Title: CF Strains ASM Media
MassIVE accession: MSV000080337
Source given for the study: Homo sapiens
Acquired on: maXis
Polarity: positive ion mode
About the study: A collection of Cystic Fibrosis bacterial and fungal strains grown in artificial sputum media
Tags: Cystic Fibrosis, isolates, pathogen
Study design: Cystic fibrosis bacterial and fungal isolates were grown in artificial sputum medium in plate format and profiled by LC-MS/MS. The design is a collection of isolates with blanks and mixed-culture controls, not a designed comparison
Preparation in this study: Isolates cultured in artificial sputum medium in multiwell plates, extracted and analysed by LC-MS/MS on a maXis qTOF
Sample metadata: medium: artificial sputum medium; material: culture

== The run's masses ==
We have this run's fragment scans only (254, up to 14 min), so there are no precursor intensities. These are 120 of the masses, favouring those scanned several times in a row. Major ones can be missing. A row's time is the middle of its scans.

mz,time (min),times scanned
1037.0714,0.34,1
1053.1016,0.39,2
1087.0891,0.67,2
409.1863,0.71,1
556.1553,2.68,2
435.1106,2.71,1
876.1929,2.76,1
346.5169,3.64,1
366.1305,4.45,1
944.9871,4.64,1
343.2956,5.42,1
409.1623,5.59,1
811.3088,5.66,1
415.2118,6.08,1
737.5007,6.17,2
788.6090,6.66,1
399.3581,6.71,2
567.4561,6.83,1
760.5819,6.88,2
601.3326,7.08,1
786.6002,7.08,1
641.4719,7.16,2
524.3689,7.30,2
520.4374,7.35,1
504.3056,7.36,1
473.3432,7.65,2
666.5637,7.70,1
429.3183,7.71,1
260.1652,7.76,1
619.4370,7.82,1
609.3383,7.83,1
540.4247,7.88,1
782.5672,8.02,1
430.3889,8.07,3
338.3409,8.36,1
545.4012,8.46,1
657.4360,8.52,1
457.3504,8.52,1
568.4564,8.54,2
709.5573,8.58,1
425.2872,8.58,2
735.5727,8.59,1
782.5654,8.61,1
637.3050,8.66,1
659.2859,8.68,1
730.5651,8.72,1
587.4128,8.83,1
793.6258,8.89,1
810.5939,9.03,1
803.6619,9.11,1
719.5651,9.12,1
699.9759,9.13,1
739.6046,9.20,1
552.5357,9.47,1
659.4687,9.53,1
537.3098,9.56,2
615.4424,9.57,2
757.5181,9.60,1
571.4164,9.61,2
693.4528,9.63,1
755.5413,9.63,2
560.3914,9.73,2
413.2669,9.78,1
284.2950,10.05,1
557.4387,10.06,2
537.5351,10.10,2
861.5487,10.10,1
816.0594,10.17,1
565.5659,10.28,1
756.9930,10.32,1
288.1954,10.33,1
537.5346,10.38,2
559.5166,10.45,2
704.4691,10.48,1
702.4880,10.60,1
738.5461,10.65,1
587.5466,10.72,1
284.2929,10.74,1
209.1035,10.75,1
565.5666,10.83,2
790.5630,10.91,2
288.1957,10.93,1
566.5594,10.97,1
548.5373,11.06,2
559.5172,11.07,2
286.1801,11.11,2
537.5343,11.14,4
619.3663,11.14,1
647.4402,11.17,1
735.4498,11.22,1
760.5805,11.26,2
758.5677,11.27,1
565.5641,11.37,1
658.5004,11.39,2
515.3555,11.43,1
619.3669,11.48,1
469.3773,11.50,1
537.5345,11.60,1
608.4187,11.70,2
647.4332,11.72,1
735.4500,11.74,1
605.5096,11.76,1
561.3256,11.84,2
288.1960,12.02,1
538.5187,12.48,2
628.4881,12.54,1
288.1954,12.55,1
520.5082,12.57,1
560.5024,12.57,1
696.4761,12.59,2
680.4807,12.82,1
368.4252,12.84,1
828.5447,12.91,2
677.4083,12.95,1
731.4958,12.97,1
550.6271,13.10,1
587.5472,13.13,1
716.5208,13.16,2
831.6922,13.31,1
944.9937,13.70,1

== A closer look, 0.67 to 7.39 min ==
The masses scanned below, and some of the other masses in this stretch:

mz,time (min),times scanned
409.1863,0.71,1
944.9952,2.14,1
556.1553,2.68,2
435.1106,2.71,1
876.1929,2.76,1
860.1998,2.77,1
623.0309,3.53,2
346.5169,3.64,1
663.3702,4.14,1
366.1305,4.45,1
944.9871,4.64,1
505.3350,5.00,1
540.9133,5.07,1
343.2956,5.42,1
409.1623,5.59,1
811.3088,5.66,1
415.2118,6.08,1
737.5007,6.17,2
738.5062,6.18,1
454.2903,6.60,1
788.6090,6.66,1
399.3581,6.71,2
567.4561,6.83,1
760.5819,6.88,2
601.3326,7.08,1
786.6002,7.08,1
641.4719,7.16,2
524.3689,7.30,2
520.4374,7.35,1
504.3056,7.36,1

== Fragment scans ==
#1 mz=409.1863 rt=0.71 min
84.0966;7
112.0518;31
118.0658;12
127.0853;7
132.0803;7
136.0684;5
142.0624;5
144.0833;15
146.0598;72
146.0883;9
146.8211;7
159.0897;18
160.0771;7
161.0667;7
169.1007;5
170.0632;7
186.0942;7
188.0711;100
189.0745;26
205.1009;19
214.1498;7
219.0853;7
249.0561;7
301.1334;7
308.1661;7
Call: Ion C22H25N4O4+, likely [M+H]+ of C22H24N4O4; structure open. Class: Carboxylic acids and derivatives.
Annotated peaks:
m/z 118.0658 C8H8N+
m/z 127.0853 C6H11N2O+
m/z 132.0803 C9H10N+
m/z 146.0598 C9H8NO+
m/z 160.0771 C10H10NO+
m/z 161.0667 C4H9N4O3+
m/z 169.1007 C13H13+
m/z 188.0711 C11H10NO2+
m/z 205.1009 C16H13+
m/z 249.0561 C16H9O3+
m/z 301.1334 C20H17N2O+
m/z 308.1661 C20H22NO2+

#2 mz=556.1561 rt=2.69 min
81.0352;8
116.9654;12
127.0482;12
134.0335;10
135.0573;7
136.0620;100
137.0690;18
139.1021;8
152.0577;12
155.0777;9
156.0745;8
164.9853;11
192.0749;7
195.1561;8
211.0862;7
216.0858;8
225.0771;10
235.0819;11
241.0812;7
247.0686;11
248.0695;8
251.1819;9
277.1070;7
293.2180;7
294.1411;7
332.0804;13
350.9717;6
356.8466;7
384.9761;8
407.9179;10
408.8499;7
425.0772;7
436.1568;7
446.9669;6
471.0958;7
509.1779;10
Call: Best ion formula, uncertain: C20H27N7O10P+.
Chance of each structure for C20H26N7O10P [M+H]+:
38% Cc1cn(C2CC(OP(=O)(O)OCC3OC(n4cnc5c(N)ncnc54)CC3O)C(CO)O2)c(=O)[nH]c1=O
5% Cc1cn(C2CC(CO)C(OP(=O)(O)OCC3OC(n4cnc5c(N)ncnc54)CC3O)O2)c(=O)[nH]c1=O
3% Cc1cn(C2CC(O)C(COP(=O)(O)OC3CC(n4cnc5c(N)ncnc54)OC3CO)O2)c(=O)[nH]c1=O
54% none of these
Annotated peaks:
m/z 136.0620 C5H6N5+
m/z 350.9717 C6H4N6O10P+

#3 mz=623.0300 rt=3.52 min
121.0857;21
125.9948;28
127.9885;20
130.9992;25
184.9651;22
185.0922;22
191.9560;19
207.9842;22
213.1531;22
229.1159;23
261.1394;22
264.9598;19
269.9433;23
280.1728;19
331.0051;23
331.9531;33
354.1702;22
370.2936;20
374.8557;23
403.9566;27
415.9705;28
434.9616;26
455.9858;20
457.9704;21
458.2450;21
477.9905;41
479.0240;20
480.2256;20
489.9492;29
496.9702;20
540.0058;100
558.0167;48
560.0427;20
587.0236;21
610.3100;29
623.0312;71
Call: Fragments with one fitting formula: 121.0857 C5H13O3+. Formula: undetermined. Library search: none.

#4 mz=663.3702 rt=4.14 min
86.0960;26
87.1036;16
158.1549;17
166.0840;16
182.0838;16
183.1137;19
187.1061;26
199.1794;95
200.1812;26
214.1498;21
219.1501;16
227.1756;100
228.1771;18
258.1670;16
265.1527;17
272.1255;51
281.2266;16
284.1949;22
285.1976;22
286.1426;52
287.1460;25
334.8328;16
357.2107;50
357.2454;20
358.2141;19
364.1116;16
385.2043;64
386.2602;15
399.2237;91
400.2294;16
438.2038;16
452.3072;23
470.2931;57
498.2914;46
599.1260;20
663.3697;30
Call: Fragments with one fitting formula: 158.1549 C9H20NO+, 86.0960 C5H12N+. Formula: undetermined. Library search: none.

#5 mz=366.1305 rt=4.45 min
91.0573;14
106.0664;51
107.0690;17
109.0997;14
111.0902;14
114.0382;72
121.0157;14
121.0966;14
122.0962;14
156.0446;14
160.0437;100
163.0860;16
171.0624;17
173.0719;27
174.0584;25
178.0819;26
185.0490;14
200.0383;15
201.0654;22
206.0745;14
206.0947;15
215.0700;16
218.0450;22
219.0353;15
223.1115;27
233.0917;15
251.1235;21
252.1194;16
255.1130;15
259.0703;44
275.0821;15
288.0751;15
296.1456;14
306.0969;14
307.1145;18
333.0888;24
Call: Fragments with one fitting formula: 122.0962 C8H12N+, 121.0966 C4H13N2O2+, 106.0664 C7H8N+. Formula: undetermined. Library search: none.

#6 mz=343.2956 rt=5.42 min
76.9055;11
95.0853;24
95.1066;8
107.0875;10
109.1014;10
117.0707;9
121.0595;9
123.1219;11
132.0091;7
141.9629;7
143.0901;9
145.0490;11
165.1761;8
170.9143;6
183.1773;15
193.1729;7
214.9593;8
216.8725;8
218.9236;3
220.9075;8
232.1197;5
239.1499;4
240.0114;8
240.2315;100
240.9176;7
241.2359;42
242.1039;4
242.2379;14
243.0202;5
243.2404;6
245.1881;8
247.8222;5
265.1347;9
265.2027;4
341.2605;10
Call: The ion is C19H39N2O3+.
Annotated peaks:
m/z 95.0853 C7H11+
m/z 109.1014 C8H13+
m/z 117.0707 C9H9+
m/z 121.0595 C3H9N2O3+
m/z 240.2315 C15H30NO+
m/z 245.1881 C12H25N2O3+ (loss of C7H14)

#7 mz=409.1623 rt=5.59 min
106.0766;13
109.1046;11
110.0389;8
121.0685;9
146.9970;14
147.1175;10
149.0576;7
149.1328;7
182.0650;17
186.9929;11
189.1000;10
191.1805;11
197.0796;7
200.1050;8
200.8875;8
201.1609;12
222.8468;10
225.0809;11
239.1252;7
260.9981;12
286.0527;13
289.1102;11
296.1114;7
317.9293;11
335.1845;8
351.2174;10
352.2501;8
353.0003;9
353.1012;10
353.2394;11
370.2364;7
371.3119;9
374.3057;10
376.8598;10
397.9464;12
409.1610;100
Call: Best ion formula, uncertain: C22H26NaO6+. This scan alone may not settle the call. Much of the strong signal is not assigned to this ion.

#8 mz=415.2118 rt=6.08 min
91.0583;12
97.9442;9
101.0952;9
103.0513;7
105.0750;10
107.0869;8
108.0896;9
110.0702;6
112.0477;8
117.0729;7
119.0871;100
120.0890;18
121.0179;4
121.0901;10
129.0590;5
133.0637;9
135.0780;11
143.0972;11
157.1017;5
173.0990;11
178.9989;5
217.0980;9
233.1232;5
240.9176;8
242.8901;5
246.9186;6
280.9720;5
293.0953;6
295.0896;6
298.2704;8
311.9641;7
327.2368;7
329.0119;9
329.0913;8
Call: Ion C24H31O6+, likely [M+H]+ of C24H30O6; structure open. Much of the strong signal is not assigned to this ion.

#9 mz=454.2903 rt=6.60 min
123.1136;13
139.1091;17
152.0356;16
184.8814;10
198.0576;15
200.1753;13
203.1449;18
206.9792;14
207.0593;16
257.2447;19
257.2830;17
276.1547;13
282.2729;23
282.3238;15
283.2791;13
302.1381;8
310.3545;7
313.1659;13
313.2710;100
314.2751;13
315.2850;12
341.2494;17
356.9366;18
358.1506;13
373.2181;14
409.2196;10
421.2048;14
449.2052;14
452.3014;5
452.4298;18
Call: The ion is C21H45NO7P+. This scan alone may not settle the call.

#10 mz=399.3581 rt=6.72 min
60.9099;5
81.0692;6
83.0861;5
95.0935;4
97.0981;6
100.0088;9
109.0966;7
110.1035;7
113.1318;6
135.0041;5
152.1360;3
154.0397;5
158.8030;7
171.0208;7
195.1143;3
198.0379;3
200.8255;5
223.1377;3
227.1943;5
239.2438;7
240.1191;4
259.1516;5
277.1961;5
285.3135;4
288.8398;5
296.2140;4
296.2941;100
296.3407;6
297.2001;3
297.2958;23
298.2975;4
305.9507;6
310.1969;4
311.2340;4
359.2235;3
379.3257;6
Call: Ion C23H47N2O3+, likely [M+H]+ of C23H46N2O3; structure open.
Chance of each structure for C23H46N2O3 [M+H]+:
49% pendecamaine, CCCCCCCCCCCCCCCC(=O)NCCC[N+](C)(C)CC(=O)[O-]
51% none of these
Annotated peaks:
m/z 81.0692 C6H9+
m/z 83.0861 C6H11+
m/z 113.1318 C8H17+
m/z 285.3135 C19H41O+
m/z 296.2941 C19H38NO+

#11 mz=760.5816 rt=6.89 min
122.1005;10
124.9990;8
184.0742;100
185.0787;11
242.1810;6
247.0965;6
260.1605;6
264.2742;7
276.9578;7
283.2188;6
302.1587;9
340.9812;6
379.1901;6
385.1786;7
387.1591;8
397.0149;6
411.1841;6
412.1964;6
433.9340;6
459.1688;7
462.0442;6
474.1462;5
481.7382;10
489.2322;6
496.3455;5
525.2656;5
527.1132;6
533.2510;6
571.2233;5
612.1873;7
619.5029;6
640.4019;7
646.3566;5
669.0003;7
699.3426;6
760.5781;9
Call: Lipid: PC 34:1 (C42H82NO8P, [M+H]+).
Annotated peaks:
m/z 124.9990 C2H6O4P+
m/z 247.0965 C14H15O4+
m/z 619.5029 C35H72O6P+
m/z 760.5781 C42H83NO8P+ (precursor)

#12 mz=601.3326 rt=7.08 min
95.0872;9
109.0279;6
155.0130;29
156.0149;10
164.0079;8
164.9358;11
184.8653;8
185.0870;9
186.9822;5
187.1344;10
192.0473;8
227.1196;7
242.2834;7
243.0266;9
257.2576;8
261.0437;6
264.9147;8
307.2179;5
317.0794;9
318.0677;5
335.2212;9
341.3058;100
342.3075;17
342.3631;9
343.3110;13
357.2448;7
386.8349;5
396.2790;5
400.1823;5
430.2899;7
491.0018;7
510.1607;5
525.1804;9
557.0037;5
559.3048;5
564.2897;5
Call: Likely the lipid LPI 18:0 (C27H53O12P, [M+H]+).
Annotated peaks:
m/z 109.0279 C6H5O2+
m/z 187.1344 C10H19O3+
m/z 243.0266 C6H12O8P+
m/z 341.3058 C21H41O3+

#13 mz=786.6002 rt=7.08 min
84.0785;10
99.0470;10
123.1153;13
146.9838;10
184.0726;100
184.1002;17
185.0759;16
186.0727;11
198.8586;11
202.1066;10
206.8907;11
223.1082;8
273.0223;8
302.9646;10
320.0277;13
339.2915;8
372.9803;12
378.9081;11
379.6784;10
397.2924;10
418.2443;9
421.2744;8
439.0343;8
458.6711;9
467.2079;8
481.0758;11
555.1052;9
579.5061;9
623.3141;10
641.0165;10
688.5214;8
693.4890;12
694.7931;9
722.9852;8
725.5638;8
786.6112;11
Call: Best ion formula, uncertain: C44H85NO8P+.

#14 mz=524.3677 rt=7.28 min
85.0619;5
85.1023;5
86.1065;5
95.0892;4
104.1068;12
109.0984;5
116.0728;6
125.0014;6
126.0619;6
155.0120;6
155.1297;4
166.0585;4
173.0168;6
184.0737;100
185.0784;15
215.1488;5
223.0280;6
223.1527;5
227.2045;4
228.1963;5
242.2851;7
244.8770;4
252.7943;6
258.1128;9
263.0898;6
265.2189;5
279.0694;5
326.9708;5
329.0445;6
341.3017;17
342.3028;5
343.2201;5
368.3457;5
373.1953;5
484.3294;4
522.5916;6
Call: Best ion formula, uncertain: C26H55NO7P+.
Annotated peaks:
m/z 85.1023 C6H13+
m/z 104.1068 C5H14NO+
m/z 184.0737 C5H15NO4P+
m/z 228.1963 C13H26NO2+
m/z 242.2851 C16H36N+

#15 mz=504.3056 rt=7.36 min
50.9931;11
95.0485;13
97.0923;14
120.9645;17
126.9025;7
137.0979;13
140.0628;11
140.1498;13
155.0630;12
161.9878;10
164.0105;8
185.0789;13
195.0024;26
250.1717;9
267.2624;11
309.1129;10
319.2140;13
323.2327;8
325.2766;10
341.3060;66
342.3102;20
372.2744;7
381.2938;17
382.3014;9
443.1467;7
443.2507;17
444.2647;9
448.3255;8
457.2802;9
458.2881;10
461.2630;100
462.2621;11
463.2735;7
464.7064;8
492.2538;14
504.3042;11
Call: Likely the lipid LPE 18:0 (C23H48NO7P, [M+Na]+).
Annotated peaks:
m/z 95.0485 C6H7O+
m/z 185.0789 C7H14NaO4+
m/z 195.0024 C3H9NaO6P+
m/z 325.2766 C20H37O3+
m/z 341.3060 C21H41O3+
m/z 443.2507 C21H41NaO6P+ (loss of C2H7NO)
m/z 461.2630 C21H43NaO7P+ (loss of C2H5N)
m/z 462.2621 C20H42NNaO7P+ (loss of C3H6)
m/z 504.3042 C23H48NNaO7P+ (precursor)

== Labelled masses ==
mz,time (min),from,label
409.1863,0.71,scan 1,probably C22H24N4O4 [M+H]+
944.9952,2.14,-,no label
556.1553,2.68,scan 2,tentatively C20H27N7O10P+
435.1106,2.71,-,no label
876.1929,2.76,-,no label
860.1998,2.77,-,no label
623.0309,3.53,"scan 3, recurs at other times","no label (perhaps background, or a peak's tail)"
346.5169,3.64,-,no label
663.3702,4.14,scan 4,no label
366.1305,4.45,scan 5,no label
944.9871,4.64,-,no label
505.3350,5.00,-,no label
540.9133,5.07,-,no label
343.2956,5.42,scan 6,C19H39N2O3+
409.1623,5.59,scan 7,tentatively C22H26NaO6+ (the spectrum may be mixed)
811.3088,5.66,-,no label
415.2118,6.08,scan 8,probably C24H30O6 [M+H]+ (the spectrum may be mixed)
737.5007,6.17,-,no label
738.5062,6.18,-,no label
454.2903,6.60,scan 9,probably C21H45NO7P+
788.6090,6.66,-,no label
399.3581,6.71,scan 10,probably C23H46N2O3 [M+H]+
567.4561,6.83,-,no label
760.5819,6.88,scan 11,"PC 34:1, C42H82NO8P [M+H]+"
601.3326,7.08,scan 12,"likely LPI 18:0, C27H53O12P [M+H]+"
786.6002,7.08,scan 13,tentatively C44H85NO8P+
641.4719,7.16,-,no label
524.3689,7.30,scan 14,tentatively C26H55NO7P+
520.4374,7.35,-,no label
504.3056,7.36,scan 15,"likely LPE 18:0, C23H48NO7P [M+Na]+"